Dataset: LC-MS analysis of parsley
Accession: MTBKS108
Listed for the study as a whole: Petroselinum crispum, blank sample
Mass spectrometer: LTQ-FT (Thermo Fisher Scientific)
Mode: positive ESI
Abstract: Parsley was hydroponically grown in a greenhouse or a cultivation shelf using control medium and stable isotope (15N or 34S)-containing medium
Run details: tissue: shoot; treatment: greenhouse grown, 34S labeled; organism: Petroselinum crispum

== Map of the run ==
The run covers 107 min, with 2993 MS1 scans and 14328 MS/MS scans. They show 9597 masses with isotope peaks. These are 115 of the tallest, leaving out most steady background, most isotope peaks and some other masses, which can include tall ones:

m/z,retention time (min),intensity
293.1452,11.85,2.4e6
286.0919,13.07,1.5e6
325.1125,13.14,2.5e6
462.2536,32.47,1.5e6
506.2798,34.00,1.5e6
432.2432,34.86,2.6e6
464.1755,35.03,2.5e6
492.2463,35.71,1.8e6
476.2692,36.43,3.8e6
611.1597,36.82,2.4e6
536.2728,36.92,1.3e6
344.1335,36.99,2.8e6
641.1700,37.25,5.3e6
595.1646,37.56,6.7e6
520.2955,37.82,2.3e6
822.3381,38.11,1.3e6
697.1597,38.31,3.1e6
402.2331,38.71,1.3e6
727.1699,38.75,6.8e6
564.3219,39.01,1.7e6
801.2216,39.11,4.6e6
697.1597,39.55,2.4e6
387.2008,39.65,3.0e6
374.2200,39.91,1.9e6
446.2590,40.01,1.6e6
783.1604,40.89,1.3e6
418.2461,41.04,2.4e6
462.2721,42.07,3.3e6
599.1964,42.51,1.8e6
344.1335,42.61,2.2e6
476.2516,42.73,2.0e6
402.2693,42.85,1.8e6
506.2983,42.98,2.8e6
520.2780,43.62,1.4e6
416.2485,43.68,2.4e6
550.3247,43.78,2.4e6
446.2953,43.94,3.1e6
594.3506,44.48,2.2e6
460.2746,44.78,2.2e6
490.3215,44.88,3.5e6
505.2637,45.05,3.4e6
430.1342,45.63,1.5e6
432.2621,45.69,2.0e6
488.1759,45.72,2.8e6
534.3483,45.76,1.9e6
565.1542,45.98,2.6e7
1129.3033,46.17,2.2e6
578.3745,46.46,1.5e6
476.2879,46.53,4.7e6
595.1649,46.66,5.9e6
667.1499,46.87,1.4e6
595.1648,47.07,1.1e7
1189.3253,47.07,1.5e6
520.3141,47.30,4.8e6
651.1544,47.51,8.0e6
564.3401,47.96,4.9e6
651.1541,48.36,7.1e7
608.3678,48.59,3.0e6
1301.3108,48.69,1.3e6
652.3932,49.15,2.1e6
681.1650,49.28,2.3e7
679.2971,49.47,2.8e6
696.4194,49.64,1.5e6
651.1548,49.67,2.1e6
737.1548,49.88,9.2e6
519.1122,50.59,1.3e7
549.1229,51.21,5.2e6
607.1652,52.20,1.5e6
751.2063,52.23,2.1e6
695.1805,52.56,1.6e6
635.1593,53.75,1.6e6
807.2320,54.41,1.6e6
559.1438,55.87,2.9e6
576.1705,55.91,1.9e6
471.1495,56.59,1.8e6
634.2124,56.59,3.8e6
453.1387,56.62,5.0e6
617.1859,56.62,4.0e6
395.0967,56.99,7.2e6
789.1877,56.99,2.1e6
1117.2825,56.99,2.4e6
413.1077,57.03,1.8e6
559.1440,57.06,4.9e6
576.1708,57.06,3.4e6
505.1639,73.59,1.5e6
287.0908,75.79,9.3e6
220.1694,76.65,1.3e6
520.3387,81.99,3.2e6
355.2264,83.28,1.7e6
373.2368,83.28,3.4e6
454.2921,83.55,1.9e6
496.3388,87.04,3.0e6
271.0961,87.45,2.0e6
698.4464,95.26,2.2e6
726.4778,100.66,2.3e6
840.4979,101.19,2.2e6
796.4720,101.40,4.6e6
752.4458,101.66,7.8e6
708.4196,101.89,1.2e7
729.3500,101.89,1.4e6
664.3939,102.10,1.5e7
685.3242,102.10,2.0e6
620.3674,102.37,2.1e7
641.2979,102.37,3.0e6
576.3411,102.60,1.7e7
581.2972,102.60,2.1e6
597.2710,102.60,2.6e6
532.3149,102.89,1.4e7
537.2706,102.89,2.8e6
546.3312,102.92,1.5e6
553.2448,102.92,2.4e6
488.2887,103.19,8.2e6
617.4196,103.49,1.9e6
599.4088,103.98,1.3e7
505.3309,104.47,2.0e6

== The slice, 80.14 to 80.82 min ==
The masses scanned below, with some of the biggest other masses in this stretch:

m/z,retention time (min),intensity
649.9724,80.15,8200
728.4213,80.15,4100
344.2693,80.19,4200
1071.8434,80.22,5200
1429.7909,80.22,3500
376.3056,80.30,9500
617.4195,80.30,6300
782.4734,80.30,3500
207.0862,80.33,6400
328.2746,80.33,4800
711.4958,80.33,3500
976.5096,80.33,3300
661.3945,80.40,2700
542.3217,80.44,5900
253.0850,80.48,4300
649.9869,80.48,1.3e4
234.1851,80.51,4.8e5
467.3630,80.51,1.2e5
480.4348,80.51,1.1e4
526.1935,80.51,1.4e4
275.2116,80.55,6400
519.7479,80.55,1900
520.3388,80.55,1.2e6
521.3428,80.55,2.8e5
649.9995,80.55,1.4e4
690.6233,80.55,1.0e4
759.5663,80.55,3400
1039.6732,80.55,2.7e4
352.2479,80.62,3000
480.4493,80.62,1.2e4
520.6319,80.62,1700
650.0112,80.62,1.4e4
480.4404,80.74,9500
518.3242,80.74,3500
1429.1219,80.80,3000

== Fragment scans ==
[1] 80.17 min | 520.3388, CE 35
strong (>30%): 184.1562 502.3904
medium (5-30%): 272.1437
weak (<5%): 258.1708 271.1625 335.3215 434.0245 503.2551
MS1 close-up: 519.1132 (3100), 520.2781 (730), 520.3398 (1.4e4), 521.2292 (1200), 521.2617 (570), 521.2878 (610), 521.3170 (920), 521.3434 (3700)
Best ion formula, uncertain: C26H51NO7P+. A better scan would help confirm this. Some main peaks are unassigned, so the spectrum may be mixed.

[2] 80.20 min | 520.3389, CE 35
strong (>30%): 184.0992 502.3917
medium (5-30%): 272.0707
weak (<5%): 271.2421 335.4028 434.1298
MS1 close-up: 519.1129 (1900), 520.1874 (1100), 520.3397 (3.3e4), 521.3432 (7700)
Best ion formula, uncertain: C26H51NO7P+. A better scan would help confirm this. Some main peaks are unassigned, so the spectrum may be mixed.

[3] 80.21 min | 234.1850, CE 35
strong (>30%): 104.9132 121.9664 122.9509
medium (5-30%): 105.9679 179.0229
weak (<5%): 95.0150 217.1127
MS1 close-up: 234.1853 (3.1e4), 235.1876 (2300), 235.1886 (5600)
Best ion formula, uncertain: C15H24NO+. Some main peaks are unassigned, so the spectrum may be mixed.

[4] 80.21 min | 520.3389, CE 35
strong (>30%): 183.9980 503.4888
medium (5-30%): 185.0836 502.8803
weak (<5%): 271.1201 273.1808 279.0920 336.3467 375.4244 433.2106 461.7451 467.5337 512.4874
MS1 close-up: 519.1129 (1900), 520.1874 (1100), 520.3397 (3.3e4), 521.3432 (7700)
Best ion formula, uncertain: C26H51NO7P+. A better scan would help confirm this. Some main peaks are unassigned, so the spectrum may be mixed.

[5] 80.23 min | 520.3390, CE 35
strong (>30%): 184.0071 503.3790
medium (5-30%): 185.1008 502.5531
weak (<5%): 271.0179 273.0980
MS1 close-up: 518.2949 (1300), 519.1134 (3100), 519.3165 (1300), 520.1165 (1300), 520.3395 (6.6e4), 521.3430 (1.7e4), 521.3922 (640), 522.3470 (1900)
A weak lead: LPC 18:2, C26H51NO7P, [M]+. Some main peaks are unassigned, so the spectrum may be mixed.

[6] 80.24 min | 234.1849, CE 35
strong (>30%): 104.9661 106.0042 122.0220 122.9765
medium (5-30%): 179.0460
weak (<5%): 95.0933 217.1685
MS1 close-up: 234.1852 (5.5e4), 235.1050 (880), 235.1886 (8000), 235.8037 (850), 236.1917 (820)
The ion is C15H24NO+. A better scan would help confirm this. Some main peaks are unassigned, so the spectrum may be mixed.

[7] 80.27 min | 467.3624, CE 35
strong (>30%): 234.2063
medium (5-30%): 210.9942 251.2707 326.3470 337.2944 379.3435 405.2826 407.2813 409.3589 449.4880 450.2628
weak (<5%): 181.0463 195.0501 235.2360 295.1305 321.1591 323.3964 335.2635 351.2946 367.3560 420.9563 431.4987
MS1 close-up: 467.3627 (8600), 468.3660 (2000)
Best ion formula, uncertain: C30H47N2O2+. A better scan would help confirm this. Some main peaks are unassigned, so the spectrum may be mixed.

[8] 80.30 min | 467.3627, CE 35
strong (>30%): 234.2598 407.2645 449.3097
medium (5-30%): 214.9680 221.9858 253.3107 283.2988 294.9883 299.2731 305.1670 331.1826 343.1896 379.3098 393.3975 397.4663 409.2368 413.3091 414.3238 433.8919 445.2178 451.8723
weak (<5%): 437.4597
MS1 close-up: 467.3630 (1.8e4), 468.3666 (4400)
Best ion formula, uncertain: C30H47N2O2+. A better scan would help confirm this. Some main peaks are unassigned, so the spectrum may be mixed.

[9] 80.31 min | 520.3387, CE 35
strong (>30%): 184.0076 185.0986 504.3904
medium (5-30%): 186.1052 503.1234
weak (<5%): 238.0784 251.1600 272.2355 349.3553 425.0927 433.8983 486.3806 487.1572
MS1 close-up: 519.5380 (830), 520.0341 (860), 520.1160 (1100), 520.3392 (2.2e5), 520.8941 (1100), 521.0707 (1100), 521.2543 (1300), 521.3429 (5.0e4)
The ion is C26H51NO7P+. A better scan would help confirm this. Some main peaks are unassigned, so the spectrum may be mixed.

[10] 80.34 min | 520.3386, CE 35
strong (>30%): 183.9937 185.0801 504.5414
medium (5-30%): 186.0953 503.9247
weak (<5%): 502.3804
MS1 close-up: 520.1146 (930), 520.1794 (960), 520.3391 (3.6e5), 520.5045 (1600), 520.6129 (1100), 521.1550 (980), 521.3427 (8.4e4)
The ion is C26H51NO7P+. A better scan would help confirm this.

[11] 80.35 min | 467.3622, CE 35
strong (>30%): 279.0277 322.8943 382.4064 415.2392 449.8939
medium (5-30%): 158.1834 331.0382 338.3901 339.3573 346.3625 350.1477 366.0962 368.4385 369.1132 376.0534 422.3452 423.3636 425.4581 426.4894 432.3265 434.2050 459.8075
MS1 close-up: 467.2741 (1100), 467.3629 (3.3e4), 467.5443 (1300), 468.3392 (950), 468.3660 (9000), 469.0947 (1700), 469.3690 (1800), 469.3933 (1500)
Mass differences fit H2O + NH3 to 432.3265. Best ion formula, uncertain: C30H47N2O2+. A better scan would help confirm this. Some main peaks are unassigned, so the spectrum may be mixed.

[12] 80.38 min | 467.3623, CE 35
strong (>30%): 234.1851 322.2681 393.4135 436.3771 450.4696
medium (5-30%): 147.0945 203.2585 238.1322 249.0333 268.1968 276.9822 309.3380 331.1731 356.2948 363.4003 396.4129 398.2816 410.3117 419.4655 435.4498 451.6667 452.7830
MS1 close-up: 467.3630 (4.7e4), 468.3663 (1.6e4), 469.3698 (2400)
Best ion formula, uncertain: C30H47N2O2+. A better scan would help confirm this. Some main peaks are unassigned, so the spectrum may be mixed.

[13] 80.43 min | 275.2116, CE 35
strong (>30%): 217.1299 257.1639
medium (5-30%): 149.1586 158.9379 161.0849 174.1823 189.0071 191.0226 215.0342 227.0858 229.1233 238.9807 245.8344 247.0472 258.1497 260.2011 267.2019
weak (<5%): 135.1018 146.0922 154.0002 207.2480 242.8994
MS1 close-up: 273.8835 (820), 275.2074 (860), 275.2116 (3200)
Best ion formula, uncertain: C17H27N2O+. This ion alone may not settle the call. Some main peaks are unassigned, so the spectrum may be mixed.

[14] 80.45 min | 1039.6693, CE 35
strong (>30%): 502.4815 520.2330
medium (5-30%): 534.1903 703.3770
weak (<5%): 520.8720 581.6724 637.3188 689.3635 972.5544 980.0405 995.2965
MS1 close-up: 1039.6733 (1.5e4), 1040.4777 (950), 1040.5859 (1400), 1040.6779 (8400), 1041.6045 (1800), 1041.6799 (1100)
Best ion formula, uncertain: C52H101N2O14P2+. This ion alone may not settle the call. Some main peaks are unassigned, so the spectrum may be mixed.

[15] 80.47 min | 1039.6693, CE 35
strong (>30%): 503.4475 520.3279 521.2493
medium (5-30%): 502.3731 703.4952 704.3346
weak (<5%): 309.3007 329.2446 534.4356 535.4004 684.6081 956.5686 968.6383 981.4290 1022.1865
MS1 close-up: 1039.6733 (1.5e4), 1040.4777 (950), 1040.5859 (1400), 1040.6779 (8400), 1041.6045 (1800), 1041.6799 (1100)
Best ion formula, uncertain: C52H101N2O14P2+. This ion alone may not settle the call. Some main peaks are unassigned, so the spectrum may be mixed.

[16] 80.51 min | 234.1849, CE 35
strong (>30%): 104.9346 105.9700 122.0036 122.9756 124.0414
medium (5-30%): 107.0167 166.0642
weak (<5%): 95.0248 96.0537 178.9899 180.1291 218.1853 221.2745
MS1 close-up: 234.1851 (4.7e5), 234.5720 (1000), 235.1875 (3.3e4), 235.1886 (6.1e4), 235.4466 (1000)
The ion is C15H24NO+. A better scan would help confirm this. Some main peaks are unassigned, so the spectrum may be mixed.

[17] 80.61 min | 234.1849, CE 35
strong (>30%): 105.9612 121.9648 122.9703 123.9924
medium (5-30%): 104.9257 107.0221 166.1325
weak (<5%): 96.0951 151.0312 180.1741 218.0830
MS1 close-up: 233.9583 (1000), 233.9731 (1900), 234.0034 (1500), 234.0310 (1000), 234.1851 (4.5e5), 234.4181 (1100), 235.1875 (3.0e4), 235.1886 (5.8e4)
Best ion formula, uncertain: C15H24NO+. Some main peaks are unassigned, so the spectrum may be mixed.

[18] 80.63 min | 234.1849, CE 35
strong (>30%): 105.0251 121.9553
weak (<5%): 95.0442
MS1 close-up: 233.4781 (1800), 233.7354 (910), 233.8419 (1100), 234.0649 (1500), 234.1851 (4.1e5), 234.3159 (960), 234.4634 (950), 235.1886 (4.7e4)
The ion is C15H24NO+. A better scan would help confirm this. Some main peaks are unassigned, so the spectrum may be mixed.

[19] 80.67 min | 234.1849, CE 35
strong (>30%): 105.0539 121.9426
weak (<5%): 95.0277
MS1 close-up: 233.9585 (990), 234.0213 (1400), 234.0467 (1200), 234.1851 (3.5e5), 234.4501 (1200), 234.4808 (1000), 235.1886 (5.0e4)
The ion is C15H24NO+. A better scan would help confirm this. Some main peaks are unassigned, so the spectrum may be mixed.

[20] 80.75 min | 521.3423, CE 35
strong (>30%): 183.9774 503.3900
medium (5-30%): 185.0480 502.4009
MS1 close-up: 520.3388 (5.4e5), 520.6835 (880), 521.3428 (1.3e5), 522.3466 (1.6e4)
A weak lead: LPC 18:2, C26H50NO7P, [M+H]+. The selected precursor is its M+1 isotope peak.

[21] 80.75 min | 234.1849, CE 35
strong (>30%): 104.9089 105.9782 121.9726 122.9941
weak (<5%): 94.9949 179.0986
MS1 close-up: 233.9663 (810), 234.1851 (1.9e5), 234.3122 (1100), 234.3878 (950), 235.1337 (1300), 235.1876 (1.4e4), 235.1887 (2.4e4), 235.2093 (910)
Best ion formula, uncertain: C15H24NO+. Some main peaks are unassigned, so the spectrum may be mixed.

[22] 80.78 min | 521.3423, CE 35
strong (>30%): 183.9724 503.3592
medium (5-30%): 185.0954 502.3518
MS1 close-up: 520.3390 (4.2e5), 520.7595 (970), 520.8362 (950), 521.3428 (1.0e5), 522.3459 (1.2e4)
Best ion formula, uncertain: C26H51NO7P+. The selected precursor is its M+1 isotope peak.

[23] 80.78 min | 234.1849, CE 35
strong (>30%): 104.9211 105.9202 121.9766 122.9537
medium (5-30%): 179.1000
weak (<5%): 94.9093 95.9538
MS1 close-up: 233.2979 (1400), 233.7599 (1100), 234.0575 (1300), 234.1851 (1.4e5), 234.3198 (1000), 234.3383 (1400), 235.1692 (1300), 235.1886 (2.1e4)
Best ion formula, uncertain: C15H24NO+. Some main peaks are unassigned, so the spectrum may be mixed.

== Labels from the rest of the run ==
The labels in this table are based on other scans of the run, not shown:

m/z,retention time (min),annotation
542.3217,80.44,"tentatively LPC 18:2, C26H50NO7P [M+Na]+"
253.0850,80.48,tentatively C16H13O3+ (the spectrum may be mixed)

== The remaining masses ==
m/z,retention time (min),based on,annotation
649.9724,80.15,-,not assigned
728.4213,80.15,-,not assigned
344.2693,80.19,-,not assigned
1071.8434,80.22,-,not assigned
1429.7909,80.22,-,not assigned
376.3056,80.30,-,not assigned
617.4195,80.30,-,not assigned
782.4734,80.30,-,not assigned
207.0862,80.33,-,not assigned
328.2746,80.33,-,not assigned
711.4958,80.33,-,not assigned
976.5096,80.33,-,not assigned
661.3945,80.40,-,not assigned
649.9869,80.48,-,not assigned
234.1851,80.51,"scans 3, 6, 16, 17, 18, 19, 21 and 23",tentatively C15H24NO+ (the spectrum may be mixed)
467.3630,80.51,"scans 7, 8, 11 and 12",tentatively C30H47N2O2+ (the spectrum may be mixed)
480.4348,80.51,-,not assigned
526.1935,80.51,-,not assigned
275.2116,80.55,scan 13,tentatively C17H27N2O+ (the spectrum may be mixed)
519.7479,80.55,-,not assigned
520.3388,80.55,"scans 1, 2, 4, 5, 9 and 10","tentatively LPC 18:2, C26H51NO7P [M]+ (the spectrum may be mixed)"
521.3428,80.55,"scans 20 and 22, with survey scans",probably an isotope peak of 520.3388
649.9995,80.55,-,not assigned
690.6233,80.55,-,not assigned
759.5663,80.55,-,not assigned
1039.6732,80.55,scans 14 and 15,tentatively C52H101N2O14P2+ (the spectrum may be mixed)
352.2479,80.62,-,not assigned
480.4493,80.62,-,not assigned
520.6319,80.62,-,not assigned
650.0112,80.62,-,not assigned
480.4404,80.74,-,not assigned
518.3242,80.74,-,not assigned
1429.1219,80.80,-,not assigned